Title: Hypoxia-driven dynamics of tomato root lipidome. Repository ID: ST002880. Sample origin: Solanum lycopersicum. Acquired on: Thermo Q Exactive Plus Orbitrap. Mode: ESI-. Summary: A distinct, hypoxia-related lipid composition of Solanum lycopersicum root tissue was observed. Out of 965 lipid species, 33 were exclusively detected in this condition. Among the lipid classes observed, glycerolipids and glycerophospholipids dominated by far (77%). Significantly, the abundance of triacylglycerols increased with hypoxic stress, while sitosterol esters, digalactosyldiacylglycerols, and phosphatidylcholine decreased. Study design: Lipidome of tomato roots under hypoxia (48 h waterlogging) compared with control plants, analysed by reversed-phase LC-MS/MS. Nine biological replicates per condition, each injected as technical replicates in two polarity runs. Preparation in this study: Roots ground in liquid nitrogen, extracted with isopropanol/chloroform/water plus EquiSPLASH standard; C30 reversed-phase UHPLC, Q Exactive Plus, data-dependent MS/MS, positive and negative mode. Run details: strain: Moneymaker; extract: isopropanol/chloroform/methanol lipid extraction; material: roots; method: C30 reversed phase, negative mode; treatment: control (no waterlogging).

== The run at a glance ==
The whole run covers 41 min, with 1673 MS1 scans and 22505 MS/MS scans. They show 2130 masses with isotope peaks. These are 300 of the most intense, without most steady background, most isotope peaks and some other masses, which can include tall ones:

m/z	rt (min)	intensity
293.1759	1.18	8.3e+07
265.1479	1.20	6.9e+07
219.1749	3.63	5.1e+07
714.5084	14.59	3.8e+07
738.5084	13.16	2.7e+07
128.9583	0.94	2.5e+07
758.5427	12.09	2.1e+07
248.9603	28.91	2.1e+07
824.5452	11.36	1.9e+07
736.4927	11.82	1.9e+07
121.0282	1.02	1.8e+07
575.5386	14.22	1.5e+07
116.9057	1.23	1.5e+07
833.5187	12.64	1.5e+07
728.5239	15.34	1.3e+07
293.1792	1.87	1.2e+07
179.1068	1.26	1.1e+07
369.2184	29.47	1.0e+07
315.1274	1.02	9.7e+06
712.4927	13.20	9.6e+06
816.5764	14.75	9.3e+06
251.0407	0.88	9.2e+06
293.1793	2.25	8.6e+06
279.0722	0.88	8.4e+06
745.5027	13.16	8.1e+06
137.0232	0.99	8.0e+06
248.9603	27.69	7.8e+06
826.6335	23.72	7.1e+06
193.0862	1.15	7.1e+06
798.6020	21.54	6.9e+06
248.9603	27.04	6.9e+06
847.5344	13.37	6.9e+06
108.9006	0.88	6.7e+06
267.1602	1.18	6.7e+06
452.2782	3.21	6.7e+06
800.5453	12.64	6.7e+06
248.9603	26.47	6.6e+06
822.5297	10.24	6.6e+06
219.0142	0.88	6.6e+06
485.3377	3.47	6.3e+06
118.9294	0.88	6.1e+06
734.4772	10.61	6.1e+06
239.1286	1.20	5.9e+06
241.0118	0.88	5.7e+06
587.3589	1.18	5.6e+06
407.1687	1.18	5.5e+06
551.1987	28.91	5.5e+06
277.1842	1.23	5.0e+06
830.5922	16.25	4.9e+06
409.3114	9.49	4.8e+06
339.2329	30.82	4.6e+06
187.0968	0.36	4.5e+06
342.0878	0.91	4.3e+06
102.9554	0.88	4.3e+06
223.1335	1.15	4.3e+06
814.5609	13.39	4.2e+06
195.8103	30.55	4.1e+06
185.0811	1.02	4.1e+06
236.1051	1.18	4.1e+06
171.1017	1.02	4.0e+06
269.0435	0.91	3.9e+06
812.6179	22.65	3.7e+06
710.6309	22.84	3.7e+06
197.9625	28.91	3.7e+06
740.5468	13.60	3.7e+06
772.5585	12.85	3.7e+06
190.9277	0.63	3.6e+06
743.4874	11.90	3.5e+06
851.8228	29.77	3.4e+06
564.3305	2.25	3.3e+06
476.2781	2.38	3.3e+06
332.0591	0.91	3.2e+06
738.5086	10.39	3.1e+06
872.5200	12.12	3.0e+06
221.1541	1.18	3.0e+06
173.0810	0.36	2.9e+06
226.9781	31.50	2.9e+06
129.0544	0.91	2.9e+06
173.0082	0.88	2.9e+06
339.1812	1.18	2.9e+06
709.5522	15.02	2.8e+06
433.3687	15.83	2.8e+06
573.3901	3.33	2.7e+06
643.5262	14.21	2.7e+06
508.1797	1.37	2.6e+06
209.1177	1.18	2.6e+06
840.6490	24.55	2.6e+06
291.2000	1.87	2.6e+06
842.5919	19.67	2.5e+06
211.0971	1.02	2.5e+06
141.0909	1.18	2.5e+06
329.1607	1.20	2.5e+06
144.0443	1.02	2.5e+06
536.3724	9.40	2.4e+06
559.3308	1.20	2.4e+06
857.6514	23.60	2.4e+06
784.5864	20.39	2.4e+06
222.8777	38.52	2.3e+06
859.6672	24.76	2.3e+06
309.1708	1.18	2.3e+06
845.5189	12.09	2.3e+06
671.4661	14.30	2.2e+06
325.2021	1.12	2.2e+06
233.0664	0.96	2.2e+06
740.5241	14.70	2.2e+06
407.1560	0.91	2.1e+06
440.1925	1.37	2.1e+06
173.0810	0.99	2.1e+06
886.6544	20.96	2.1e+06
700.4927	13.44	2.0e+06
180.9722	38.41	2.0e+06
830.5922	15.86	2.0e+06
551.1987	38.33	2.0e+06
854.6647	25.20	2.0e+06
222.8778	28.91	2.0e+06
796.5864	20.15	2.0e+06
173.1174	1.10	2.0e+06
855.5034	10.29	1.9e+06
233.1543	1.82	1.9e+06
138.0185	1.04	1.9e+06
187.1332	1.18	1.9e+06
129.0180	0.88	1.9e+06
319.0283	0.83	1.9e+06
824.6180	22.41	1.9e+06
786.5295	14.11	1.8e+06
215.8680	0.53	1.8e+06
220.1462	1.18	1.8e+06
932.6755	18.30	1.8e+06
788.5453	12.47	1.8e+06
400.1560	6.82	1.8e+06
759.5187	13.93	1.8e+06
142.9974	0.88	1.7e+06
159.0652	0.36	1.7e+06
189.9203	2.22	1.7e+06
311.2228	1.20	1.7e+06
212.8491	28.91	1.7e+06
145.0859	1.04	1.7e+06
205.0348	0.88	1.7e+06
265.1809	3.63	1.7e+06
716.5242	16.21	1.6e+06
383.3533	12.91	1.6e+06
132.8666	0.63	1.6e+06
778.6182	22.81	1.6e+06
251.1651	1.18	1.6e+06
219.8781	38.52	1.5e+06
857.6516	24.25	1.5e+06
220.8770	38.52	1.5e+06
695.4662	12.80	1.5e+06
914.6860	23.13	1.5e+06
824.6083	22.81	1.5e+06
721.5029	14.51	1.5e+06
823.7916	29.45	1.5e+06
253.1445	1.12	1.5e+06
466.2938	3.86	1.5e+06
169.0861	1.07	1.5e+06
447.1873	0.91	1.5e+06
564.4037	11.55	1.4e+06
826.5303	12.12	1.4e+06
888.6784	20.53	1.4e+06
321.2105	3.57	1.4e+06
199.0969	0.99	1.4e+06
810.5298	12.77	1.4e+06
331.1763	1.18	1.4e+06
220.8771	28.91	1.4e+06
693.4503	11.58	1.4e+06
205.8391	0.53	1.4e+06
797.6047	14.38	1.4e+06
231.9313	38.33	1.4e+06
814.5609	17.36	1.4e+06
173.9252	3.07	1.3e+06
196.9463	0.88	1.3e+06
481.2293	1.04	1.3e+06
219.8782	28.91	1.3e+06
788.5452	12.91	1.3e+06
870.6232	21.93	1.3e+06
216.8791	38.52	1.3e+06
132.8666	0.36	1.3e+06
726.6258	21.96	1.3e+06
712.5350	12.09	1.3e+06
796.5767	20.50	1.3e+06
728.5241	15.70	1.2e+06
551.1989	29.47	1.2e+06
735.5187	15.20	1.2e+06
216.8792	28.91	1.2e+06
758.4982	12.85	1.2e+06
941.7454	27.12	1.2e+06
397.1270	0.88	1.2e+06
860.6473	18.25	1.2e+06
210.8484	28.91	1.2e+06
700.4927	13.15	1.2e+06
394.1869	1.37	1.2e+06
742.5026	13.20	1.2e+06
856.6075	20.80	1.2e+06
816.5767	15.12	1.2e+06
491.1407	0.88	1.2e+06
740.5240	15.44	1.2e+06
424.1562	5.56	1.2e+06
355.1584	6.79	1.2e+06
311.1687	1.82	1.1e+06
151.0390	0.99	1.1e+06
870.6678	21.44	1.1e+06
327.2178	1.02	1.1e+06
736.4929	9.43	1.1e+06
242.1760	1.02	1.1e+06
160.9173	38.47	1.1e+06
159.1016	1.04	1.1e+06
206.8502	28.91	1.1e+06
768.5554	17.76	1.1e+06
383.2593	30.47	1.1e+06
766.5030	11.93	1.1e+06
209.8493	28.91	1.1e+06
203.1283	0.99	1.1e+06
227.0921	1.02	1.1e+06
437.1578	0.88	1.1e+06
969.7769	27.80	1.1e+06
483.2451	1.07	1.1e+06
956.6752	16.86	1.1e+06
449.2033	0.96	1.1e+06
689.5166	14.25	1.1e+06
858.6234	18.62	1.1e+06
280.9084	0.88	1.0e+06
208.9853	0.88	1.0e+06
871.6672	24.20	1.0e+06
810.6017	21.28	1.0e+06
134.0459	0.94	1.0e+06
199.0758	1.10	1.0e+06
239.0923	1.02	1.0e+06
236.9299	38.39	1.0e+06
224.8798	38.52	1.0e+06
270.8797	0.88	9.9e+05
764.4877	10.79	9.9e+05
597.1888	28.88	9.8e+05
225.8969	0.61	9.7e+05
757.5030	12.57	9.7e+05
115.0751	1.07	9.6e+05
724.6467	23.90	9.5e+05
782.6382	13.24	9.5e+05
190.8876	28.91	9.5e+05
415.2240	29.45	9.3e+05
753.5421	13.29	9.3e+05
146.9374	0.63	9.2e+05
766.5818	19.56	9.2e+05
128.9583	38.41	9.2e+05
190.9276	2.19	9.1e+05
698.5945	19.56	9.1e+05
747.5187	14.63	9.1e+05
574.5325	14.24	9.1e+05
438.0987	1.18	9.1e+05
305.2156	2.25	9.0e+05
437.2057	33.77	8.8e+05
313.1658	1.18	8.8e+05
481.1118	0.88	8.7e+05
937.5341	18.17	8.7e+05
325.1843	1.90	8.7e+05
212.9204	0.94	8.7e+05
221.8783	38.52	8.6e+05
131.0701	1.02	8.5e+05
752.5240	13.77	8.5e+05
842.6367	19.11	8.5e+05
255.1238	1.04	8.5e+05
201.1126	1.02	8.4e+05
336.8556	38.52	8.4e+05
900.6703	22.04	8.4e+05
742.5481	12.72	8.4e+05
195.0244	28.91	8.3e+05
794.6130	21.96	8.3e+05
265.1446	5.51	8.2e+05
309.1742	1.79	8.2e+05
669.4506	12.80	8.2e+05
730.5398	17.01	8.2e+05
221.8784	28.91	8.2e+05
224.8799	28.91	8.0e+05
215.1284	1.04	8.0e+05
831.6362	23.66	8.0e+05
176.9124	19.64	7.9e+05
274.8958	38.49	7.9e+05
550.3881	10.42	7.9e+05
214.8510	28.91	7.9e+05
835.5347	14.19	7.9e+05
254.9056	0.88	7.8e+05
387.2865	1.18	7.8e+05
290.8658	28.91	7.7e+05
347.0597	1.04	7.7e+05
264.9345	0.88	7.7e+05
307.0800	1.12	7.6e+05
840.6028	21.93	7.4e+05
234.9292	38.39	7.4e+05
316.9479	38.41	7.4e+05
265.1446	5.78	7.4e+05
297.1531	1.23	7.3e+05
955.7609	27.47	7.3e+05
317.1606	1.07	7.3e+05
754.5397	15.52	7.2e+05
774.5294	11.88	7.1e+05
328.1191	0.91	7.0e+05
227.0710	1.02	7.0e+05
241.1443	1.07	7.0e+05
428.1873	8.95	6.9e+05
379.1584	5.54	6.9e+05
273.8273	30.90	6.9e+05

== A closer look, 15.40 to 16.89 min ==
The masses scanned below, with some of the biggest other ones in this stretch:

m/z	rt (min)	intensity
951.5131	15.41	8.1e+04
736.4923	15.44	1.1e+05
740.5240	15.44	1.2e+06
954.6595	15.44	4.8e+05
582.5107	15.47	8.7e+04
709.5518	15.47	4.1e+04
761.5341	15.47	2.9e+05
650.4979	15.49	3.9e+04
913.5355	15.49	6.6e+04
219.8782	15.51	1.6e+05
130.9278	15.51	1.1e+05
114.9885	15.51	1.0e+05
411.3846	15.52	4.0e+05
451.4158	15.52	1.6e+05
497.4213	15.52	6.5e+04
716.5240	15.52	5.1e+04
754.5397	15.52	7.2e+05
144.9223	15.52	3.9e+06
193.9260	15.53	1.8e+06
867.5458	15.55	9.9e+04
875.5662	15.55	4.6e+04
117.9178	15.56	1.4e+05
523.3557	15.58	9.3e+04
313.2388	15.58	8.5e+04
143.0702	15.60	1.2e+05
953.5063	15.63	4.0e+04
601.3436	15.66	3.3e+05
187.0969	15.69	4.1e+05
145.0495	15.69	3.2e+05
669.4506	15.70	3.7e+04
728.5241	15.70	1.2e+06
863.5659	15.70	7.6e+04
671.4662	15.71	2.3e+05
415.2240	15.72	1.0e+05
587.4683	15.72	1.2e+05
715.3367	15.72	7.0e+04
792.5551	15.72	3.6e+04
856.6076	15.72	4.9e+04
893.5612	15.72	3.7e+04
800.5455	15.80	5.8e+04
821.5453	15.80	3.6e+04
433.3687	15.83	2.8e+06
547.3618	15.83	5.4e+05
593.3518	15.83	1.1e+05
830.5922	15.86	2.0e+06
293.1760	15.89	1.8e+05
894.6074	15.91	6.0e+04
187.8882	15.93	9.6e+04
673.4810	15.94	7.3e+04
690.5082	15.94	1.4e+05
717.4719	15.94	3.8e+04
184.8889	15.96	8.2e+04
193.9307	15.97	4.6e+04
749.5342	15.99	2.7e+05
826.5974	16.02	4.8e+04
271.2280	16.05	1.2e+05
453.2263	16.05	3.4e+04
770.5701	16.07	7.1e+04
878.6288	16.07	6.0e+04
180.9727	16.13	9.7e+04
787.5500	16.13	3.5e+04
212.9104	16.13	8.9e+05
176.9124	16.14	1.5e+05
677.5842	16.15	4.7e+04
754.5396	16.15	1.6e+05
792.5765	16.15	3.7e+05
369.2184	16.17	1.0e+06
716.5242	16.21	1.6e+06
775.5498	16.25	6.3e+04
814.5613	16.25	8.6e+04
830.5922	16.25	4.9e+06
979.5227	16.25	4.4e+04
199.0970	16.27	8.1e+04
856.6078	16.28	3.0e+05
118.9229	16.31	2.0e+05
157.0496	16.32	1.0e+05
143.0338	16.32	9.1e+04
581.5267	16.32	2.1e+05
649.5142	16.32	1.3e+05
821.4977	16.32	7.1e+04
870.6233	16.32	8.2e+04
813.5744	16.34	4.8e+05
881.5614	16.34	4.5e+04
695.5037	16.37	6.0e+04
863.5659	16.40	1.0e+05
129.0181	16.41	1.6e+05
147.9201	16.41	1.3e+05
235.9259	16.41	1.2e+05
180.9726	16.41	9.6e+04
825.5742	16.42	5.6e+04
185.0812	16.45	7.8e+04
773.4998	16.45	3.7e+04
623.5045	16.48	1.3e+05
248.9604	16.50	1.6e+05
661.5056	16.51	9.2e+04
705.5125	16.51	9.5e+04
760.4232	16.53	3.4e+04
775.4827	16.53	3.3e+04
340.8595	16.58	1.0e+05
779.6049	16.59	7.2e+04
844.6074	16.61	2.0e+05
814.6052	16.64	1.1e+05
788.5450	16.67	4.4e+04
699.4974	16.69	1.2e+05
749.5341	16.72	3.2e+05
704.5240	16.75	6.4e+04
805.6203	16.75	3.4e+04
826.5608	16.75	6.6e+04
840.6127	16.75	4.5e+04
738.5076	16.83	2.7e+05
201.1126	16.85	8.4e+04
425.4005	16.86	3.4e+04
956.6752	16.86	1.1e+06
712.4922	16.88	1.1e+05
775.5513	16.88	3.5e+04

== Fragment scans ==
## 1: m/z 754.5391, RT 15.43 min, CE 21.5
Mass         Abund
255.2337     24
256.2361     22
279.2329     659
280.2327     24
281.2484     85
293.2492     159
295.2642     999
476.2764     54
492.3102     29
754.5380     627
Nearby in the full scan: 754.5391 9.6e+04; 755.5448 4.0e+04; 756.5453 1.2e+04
C42H77NO8P-; most likely C42H78NO8P as [M-H]-. No structure assigned. Likely class: Glycerophospholipids.
Peak formulas, by exact mass:
- 279.2329 C18H31O2-
- 281.2484 C18H33O2-
- 293.2492 C19H33O2-
- 295.2642 C19H35O2-
- 754.5380 C42H77NO8P- precursor

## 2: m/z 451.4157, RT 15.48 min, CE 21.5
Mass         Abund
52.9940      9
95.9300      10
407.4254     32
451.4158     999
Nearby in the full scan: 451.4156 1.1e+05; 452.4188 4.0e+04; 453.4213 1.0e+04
Best ion formula, uncertain: C29H55O3-.
Peak formulas, by exact mass:
- 407.4254 C28H55O-
- 451.4158 C29H55O3- precursor

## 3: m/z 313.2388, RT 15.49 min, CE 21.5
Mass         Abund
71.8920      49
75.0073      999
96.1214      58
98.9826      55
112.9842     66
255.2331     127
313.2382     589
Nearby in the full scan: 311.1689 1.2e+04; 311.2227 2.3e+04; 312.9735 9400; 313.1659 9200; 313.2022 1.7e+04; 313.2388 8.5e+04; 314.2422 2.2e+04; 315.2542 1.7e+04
C18H33O4-; most likely C18H34O4 as [M-H]-. No structure assigned.

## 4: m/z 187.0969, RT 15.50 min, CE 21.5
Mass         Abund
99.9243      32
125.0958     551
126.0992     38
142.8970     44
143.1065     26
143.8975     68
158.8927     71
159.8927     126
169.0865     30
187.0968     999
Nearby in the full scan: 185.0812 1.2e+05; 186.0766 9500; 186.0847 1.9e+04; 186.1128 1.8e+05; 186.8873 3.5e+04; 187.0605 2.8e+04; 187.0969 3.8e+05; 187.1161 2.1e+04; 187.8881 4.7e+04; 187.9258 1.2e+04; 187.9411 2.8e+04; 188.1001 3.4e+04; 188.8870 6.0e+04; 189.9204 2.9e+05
Reads as inorganic or metal-containing ion. A better scan would help confirm this.

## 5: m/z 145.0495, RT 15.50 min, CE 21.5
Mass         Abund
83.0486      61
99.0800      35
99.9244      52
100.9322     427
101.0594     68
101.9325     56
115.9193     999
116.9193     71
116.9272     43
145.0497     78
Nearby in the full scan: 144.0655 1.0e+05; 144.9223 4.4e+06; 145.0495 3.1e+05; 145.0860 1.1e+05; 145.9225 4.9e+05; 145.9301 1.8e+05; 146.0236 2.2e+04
Reads as inorganic or metal-containing ion. The spectrum may be mixed.

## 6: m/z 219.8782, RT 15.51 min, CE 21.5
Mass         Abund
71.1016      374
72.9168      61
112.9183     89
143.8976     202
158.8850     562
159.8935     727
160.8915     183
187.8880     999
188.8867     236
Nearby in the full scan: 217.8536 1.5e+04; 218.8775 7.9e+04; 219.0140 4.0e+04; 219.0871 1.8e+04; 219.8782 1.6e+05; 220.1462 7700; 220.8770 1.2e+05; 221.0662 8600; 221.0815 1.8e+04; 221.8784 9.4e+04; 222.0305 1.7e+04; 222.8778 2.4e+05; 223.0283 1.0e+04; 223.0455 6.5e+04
Reads as inorganic or metal-containing ion.

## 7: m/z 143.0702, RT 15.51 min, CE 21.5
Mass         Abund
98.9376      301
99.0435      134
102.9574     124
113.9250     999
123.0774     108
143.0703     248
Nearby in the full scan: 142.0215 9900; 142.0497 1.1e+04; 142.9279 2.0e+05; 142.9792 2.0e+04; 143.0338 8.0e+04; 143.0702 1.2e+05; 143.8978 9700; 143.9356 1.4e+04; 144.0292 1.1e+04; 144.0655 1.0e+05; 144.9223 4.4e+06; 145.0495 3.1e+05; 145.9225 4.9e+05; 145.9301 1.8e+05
Reads as inorganic or metal-containing ion. A better scan would help confirm this. The spectrum may be mixed.

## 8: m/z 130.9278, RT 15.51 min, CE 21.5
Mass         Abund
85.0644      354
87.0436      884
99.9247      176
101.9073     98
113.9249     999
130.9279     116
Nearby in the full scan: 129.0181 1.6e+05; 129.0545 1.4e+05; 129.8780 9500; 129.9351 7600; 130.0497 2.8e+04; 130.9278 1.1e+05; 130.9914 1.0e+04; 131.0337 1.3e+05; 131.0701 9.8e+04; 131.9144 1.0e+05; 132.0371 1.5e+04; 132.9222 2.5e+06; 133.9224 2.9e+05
Reads as inorganic or metal-containing ion. The spectrum may be mixed.

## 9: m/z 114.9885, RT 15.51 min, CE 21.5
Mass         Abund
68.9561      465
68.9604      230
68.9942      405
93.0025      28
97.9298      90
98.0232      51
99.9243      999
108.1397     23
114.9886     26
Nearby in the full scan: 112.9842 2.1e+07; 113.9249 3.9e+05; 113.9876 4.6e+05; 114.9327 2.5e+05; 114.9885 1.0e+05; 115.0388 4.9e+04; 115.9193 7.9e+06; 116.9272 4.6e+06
Reads as inorganic or metal-containing ion. The spectrum may be mixed.

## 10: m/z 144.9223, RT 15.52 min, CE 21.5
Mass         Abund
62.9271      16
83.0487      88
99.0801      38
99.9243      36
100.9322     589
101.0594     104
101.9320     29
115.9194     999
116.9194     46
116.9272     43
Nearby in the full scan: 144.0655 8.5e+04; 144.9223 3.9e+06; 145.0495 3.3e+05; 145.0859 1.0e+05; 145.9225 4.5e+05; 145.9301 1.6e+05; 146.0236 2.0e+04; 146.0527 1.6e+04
Reads as inorganic or metal-containing ion.

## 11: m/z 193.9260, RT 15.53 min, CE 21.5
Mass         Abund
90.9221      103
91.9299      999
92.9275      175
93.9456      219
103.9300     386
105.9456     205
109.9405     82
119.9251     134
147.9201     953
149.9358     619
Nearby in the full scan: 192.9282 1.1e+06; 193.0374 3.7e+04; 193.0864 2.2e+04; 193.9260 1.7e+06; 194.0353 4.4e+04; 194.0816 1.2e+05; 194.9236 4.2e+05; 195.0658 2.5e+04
Reads as inorganic or metal-containing ion.

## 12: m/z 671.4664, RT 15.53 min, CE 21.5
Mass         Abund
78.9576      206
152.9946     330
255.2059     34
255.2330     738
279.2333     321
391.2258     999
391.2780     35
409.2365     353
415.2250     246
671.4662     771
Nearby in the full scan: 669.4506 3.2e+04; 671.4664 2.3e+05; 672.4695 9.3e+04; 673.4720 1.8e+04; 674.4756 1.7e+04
Lipid: PA 16:0_18:2 (C37H69O8P, [M-H]-).
Peak formulas, by exact mass:
- 255.2330 C16H31O2-
- 279.2333 C18H31O2-
- 391.2258 C19H36O6P-
- 409.2365 C19H38O7P-
- 415.2250 C21H36O6P-
- 671.4662 C37H68O8P- precursor

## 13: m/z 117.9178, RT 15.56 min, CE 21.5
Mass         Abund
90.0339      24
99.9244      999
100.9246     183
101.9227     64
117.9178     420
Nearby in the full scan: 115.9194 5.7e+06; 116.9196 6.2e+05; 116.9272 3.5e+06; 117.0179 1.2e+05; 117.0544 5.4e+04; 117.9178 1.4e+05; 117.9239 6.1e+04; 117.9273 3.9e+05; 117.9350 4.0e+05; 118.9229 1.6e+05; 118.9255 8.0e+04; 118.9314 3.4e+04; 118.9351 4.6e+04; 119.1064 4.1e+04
Reads as inorganic or metal-containing ion. A better scan would help confirm this. The spectrum may be mixed.

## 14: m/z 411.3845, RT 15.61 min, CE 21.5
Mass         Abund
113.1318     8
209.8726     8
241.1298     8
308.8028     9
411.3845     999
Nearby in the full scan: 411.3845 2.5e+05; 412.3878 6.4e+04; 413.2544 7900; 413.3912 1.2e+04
Best ion formula, uncertain: C26H51O3-. A better scan would help confirm this.

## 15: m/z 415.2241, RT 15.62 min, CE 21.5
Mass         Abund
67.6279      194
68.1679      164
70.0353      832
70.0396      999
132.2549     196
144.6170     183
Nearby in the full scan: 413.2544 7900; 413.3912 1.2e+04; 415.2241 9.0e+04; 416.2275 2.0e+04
Best ion formula, uncertain: C23H31N2O5-. Another ion of the same compound would help confirm this. Some main peaks are unassigned, so the spectrum may be mixed.

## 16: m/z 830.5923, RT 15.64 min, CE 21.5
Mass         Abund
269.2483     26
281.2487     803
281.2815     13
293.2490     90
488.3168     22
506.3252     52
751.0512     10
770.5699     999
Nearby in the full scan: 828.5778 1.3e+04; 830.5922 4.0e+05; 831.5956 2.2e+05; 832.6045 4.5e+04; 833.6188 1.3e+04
Level 3: PC 18:1_18:1 | C44H84NO8P | [M+HCOO]-.
Peak formulas, by exact mass:
- 281.2487 C18H33O2-
- 293.2490 C19H33O2-
- 506.3252 C25H49NO7P-
- 770.5699 C43H81NO8P-

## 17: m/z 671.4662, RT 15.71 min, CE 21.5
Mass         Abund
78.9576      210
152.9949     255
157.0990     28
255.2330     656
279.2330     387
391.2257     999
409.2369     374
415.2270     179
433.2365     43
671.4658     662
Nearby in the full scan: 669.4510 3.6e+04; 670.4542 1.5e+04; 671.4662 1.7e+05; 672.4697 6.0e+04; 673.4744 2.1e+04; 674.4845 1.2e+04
Level 3: PA 16:0_18:2 | C37H69O8P | [M-H]-.
Peak formulas, by exact mass:
- 152.9949 C3H6O5P-
- 255.2330 C16H31O2-
- 279.2330 C18H31O2-
- 391.2257 C19H36O6P-
- 409.2369 C19H38O7P-
- 433.2365 C21H38O7P-
- 671.4658 C37H68O8P- precursor

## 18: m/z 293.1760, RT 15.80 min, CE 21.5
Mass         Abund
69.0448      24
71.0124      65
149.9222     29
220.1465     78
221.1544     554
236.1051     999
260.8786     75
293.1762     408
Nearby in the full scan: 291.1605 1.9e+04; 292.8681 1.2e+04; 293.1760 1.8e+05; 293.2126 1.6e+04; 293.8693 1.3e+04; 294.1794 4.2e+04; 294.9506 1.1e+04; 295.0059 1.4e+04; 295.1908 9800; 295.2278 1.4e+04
Composition C17H25O4-; not identified further.
Peak formulas, by exact mass:
- 221.1544 C14H21O2-
- 236.1051 C13H16O4-•
- 293.1762 C17H25O4- precursor

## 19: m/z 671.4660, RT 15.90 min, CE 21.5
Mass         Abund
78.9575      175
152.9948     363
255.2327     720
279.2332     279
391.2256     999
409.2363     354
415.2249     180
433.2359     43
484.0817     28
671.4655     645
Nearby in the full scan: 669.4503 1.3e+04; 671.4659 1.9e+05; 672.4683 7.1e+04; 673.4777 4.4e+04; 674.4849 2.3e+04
PA 16:0_18:2, C37H69O8P, [M-H]-; phosphatidic acid by its class-specific fragments.
Peak formulas, by exact mass:
- 152.9948 C3H6O5P-
- 255.2327 C16H31O2-
- 279.2332 C18H31O2-
- 391.2256 C19H36O6P-
- 409.2363 C19H38O7P-
- 415.2249 C21H36O6P-
- 433.2359 C21H38O7P-
- 671.4655 C37H68O8P- precursor

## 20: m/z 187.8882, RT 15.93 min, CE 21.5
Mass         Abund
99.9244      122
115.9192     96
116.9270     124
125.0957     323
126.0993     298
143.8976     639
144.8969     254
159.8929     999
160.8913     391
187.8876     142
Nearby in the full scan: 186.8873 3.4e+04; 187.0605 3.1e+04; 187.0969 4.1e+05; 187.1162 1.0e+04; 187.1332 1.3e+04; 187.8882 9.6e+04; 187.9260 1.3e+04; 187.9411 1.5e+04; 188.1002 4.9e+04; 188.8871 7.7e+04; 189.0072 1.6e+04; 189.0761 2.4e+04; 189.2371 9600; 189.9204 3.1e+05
Reads as inorganic or metal-containing ion.

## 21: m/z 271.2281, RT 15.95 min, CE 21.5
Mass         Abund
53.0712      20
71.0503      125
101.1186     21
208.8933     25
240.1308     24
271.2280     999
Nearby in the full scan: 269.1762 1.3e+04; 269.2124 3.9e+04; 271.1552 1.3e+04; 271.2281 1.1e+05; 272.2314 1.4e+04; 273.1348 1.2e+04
Composition C16H31O3-; not identified further.
Peak formulas, by exact mass:
- 71.0503 C4H7O-
- 271.2280 C16H31O3- precursor

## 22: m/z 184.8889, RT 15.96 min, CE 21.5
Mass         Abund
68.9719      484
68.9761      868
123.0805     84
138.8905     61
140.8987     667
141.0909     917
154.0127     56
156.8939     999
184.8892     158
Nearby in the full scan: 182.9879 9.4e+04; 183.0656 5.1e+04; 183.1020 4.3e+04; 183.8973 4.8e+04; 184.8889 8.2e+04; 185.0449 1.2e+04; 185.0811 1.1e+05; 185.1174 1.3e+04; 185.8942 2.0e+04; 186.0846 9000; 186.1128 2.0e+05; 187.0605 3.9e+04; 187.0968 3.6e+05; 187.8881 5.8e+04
Precursor loses CO to 156.8939, CO2 to 140.8987. The spectrum may be mixed.

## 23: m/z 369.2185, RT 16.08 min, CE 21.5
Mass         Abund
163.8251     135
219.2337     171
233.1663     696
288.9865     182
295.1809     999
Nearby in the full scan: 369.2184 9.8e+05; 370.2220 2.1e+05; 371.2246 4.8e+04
Best ion formula, uncertain: C22H29N2O3-.
Peak formulas, by exact mass:
- 233.1663 C14H21N2O-
- 295.1809 C19H23N2O-

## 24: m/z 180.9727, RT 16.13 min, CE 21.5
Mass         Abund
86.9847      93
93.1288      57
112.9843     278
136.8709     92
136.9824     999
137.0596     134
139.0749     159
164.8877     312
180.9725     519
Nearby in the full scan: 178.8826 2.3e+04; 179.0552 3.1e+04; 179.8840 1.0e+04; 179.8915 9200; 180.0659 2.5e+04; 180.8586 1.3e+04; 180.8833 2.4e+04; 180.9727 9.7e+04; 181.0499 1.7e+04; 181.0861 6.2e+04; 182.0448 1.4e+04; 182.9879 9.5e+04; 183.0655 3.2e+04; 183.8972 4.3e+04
Reads as inorganic or metal-containing ion. The spectrum may be mixed.

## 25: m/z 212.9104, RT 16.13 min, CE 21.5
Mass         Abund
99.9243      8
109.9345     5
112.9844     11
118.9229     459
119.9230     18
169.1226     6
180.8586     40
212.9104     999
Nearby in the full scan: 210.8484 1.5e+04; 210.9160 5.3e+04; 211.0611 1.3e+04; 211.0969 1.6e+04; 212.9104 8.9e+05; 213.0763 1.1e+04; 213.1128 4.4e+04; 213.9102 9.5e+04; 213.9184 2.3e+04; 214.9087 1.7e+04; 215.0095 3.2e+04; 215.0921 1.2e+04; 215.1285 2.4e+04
Reads as inorganic or metal-containing ion.

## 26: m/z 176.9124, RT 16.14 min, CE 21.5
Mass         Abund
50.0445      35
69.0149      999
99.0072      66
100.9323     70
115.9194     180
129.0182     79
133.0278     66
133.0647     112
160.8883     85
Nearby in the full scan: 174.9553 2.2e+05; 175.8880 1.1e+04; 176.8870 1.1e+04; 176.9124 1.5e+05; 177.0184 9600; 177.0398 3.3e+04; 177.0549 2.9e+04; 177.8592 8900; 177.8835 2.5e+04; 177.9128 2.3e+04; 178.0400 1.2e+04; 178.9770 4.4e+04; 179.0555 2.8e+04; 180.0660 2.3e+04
Reads as inorganic or metal-containing ion. A better scan would help confirm this.

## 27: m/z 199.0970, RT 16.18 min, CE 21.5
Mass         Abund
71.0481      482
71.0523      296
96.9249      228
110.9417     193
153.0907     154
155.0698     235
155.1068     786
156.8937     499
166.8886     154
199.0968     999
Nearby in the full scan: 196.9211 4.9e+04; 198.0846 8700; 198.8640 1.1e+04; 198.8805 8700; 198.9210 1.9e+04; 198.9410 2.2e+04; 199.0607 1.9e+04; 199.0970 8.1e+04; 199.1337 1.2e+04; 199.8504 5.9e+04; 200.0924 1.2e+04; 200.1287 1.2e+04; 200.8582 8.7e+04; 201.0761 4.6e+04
Precursor loses CO2 to 155.1068. The spectrum may be mixed.

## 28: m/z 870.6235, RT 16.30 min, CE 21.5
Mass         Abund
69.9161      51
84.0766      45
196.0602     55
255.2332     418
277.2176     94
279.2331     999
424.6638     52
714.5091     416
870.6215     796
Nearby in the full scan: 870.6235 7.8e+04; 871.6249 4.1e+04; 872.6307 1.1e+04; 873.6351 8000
Tentatively the lipid PS 42:2 (C48H90NO10P, [M-H]-).
Peak formulas, by exact mass:
- 255.2332 C16H31O2-
- 277.2176 C18H29O2-
- 279.2331 C18H31O2-
- 714.5091 C39H73NO8P-
- 870.6215 C48H89NO10P- precursor

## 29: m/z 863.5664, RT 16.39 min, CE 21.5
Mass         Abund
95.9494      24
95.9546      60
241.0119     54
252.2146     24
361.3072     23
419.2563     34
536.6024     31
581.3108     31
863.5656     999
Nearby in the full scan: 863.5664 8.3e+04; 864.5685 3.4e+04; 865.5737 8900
Composition C45H84O13P-; not identified further.

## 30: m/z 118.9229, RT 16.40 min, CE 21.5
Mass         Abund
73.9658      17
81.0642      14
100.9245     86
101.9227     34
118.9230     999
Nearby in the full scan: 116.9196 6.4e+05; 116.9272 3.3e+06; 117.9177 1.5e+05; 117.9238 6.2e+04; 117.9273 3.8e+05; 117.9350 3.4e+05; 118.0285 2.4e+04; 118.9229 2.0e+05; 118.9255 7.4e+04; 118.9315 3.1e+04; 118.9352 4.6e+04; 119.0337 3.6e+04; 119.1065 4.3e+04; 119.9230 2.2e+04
Reads as inorganic or metal-containing ion. The spectrum may be mixed.

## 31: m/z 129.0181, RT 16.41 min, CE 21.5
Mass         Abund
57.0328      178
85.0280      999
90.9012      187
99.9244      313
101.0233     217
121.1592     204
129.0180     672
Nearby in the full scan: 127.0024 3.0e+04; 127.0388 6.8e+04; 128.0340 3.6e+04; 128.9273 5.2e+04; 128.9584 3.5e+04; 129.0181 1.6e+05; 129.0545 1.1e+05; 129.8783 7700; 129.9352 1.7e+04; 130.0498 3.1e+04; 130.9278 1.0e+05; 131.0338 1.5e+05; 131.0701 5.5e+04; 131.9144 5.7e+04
Reads as inorganic or metal-containing ion. A better scan would help confirm this. The spectrum may be mixed.

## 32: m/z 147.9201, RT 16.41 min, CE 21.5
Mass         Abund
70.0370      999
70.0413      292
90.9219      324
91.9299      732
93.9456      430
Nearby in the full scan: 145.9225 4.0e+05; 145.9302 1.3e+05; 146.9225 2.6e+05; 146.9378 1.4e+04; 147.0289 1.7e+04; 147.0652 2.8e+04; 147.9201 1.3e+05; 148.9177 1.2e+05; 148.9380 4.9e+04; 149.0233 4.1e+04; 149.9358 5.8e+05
Reads as inorganic or metal-containing ion. A better scan would help confirm this.

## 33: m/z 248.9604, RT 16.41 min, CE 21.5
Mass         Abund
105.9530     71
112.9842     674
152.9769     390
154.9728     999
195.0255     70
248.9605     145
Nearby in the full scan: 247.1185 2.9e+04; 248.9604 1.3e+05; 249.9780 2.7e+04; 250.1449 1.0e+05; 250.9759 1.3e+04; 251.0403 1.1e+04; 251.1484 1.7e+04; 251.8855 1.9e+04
Reads as inorganic or metal-containing ion.

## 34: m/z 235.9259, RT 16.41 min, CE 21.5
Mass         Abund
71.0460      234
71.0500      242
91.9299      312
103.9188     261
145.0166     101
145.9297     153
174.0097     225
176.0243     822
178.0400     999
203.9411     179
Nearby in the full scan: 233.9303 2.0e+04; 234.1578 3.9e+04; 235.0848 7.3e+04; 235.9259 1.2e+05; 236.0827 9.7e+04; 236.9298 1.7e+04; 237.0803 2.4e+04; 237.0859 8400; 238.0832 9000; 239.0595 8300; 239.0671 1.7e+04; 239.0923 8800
Reads as inorganic or metal-containing ion.

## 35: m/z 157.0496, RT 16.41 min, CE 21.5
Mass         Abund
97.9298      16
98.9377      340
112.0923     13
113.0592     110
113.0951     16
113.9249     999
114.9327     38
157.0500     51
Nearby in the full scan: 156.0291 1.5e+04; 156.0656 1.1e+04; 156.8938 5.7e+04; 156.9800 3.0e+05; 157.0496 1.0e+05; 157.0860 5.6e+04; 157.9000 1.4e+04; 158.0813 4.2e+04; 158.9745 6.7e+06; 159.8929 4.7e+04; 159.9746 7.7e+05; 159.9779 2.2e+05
Reads as inorganic or metal-containing ion. The spectrum may be mixed.

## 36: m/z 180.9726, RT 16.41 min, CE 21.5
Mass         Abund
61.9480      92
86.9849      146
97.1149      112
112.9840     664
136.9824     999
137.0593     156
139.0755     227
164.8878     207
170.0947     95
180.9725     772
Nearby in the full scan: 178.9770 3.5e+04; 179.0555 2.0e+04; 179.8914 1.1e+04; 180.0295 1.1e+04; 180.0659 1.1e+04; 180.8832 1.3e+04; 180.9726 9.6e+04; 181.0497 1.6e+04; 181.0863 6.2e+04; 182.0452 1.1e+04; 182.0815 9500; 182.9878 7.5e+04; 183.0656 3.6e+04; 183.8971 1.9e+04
Reads as inorganic or metal-containing ion.

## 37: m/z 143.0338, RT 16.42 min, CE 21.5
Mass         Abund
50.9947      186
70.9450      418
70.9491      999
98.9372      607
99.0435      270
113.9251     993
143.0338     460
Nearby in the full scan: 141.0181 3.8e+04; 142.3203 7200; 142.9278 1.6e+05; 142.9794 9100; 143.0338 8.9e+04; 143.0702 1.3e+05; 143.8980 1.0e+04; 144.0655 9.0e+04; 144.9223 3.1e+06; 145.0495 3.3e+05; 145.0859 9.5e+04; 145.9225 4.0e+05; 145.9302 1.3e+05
Reads as inorganic or metal-containing ion. A better scan would help confirm this. The spectrum may be mixed.

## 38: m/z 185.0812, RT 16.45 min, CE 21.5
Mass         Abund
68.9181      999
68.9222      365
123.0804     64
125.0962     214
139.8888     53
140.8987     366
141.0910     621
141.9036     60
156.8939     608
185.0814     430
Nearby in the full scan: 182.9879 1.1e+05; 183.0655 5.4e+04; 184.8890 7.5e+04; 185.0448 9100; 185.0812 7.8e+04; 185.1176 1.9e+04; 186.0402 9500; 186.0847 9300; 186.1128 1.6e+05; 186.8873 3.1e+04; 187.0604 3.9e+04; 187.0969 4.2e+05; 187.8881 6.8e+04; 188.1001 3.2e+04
Precursor loses CO2 to 141.0910. The spectrum may be mixed.

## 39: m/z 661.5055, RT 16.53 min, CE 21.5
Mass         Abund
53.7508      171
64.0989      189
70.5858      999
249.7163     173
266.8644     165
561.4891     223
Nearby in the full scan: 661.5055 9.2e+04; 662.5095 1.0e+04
Best ion formula, uncertain: C40H69O7-. Some main peaks are unassigned, so the spectrum may be mixed.

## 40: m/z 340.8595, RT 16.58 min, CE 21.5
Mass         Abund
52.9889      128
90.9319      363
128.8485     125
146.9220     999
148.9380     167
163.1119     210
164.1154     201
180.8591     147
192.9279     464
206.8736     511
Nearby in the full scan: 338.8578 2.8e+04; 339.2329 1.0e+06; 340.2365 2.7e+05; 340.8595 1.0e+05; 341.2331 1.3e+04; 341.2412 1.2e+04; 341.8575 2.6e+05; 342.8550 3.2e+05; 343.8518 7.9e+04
Reads as inorganic or metal-containing ion. The spectrum may be mixed.

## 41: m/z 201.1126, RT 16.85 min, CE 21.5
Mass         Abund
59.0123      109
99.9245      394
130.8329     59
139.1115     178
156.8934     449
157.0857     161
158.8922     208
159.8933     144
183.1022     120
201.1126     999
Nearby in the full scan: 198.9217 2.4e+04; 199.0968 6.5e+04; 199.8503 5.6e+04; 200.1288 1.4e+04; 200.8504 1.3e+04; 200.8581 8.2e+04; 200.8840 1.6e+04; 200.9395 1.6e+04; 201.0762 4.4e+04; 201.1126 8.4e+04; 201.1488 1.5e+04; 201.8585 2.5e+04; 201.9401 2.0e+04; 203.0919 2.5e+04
Best ion formula, uncertain: C10H17O4-. A better scan would help confirm this. The spectrum may be mixed.

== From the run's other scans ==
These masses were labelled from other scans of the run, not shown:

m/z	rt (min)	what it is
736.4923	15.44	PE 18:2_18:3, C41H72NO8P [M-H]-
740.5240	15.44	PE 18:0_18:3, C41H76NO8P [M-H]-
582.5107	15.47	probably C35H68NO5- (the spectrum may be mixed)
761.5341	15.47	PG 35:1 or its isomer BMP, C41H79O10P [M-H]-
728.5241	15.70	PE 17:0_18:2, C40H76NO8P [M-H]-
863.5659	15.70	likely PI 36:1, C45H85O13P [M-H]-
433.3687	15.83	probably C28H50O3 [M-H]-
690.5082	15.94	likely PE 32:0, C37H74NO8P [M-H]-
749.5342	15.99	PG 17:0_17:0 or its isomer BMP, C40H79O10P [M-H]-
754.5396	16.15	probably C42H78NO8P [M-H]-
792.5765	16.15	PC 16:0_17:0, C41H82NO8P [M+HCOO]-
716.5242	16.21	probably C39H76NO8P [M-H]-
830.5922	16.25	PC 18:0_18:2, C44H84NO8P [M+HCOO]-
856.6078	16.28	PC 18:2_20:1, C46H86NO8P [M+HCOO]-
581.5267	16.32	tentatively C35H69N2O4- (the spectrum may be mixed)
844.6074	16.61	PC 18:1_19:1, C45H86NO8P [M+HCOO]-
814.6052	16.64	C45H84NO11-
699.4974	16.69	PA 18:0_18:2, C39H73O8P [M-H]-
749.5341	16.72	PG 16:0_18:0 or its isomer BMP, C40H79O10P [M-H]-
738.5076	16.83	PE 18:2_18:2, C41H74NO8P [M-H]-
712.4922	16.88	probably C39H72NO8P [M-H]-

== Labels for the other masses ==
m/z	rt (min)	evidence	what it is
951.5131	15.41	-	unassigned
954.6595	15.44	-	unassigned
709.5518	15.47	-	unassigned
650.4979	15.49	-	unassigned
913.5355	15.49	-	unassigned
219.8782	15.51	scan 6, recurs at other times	probably an inorganic or metal-containing ion (perhaps background, or a peak's tail)
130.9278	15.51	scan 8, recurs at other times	probably an inorganic or metal-containing ion (perhaps background, or a peak's tail)
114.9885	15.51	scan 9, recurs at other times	probably an inorganic or metal-containing ion (perhaps background, or a peak's tail)
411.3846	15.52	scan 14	tentatively C26H51O3-
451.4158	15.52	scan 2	tentatively C29H55O3-
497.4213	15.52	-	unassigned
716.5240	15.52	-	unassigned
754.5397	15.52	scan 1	probably C42H78NO8P [M-H]-
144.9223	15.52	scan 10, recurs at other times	probably an inorganic or metal-containing ion (perhaps background, or a peak's tail)
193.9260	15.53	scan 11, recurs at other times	probably an inorganic or metal-containing ion (perhaps background, or a peak's tail)
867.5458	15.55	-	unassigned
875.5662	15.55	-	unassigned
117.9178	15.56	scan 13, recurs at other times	probably an inorganic or metal-containing ion (perhaps background, or a peak's tail)
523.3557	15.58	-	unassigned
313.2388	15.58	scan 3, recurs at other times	probably C18H34O4 [M-H]- (perhaps background, or a peak's tail)
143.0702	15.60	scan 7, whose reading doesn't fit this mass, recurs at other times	unassigned (perhaps background, or a peak's tail)
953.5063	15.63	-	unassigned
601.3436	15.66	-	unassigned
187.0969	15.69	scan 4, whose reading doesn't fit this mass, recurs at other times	unassigned (perhaps background, or a peak's tail)
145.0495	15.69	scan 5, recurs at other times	probably an inorganic or metal-containing ion (perhaps background, or a peak's tail)
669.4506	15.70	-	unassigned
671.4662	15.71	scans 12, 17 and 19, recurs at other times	PA 16:0_18:2, C37H69O8P [M-H]- (perhaps background, or a peak's tail)
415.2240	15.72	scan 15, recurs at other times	tentatively C23H31N2O5- (the spectrum may be mixed) (perhaps background, or a peak's tail)
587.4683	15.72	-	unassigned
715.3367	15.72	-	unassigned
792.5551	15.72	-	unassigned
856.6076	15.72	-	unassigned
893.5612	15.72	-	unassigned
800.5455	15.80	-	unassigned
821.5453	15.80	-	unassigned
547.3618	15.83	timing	probably [M+CF3COO]- of the molecule that gives 433.3687 (C28H50O3)
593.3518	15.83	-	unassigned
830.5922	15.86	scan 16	PC 18:1_18:1, C44H84NO8P [M+HCOO]-
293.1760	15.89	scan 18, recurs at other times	C17H25O4- (perhaps background, or a peak's tail)
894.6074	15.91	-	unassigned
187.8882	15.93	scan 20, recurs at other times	probably an inorganic or metal-containing ion (perhaps background, or a peak's tail)
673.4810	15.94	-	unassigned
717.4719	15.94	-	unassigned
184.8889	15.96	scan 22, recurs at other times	unassigned (perhaps background, or a peak's tail)
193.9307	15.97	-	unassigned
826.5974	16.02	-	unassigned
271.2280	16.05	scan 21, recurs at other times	C16H31O3- (perhaps background, or a peak's tail)
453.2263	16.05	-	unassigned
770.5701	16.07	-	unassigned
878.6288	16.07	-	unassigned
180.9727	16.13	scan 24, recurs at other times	probably an inorganic or metal-containing ion (perhaps background, or a peak's tail)
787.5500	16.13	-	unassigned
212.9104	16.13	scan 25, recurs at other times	probably an inorganic or metal-containing ion (perhaps background, or a peak's tail)
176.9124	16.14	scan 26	probably an inorganic or metal-containing ion
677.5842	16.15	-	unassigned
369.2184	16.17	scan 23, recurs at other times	tentatively C22H29N2O3- (perhaps background, or a peak's tail)
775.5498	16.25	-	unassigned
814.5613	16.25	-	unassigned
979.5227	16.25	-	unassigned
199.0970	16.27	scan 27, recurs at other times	unassigned (perhaps background, or a peak's tail)
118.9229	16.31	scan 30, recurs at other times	probably an inorganic or metal-containing ion (perhaps background, or a peak's tail)
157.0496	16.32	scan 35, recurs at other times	probably an inorganic or metal-containing ion (perhaps background, or a peak's tail)
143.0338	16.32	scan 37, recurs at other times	probably an inorganic or metal-containing ion (perhaps background, or a peak's tail)
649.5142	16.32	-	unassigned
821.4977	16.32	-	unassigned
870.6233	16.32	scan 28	tentatively PS 42:2, C48H90NO10P [M-H]-
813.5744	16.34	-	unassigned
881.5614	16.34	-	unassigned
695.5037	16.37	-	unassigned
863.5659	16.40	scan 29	probably C45H84O13P-
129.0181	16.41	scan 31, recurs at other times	probably an inorganic or metal-containing ion (perhaps background, or a peak's tail)
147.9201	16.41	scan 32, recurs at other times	probably an inorganic or metal-containing ion (perhaps background, or a peak's tail)
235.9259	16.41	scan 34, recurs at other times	probably an inorganic or metal-containing ion (perhaps background, or a peak's tail)
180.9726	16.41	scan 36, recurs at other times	probably an inorganic or metal-containing ion (perhaps background, or a peak's tail)
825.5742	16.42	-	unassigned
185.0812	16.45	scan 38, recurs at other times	unassigned (perhaps background, or a peak's tail)
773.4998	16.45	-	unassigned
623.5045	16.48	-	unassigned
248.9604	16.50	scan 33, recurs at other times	probably an inorganic or metal-containing ion (perhaps background, or a peak's tail)
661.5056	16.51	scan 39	tentatively C40H69O7- (the spectrum may be mixed)
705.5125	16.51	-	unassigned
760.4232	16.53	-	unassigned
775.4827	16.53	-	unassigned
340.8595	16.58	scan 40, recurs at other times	probably an inorganic or metal-containing ion (perhaps background, or a peak's tail)
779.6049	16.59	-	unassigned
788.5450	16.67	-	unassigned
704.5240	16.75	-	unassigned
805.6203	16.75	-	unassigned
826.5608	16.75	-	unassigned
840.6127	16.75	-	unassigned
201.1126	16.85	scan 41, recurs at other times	tentatively C10H17O4- (the spectrum may be mixed) (perhaps background, or a peak's tail)
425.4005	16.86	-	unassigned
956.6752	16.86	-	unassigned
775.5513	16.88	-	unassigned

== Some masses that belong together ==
- At 15.83 min, 2 masses probably come from one molecule, C28H50O3: 433.3687 [M-H]- and 547.3618 [M+CF3COO]-.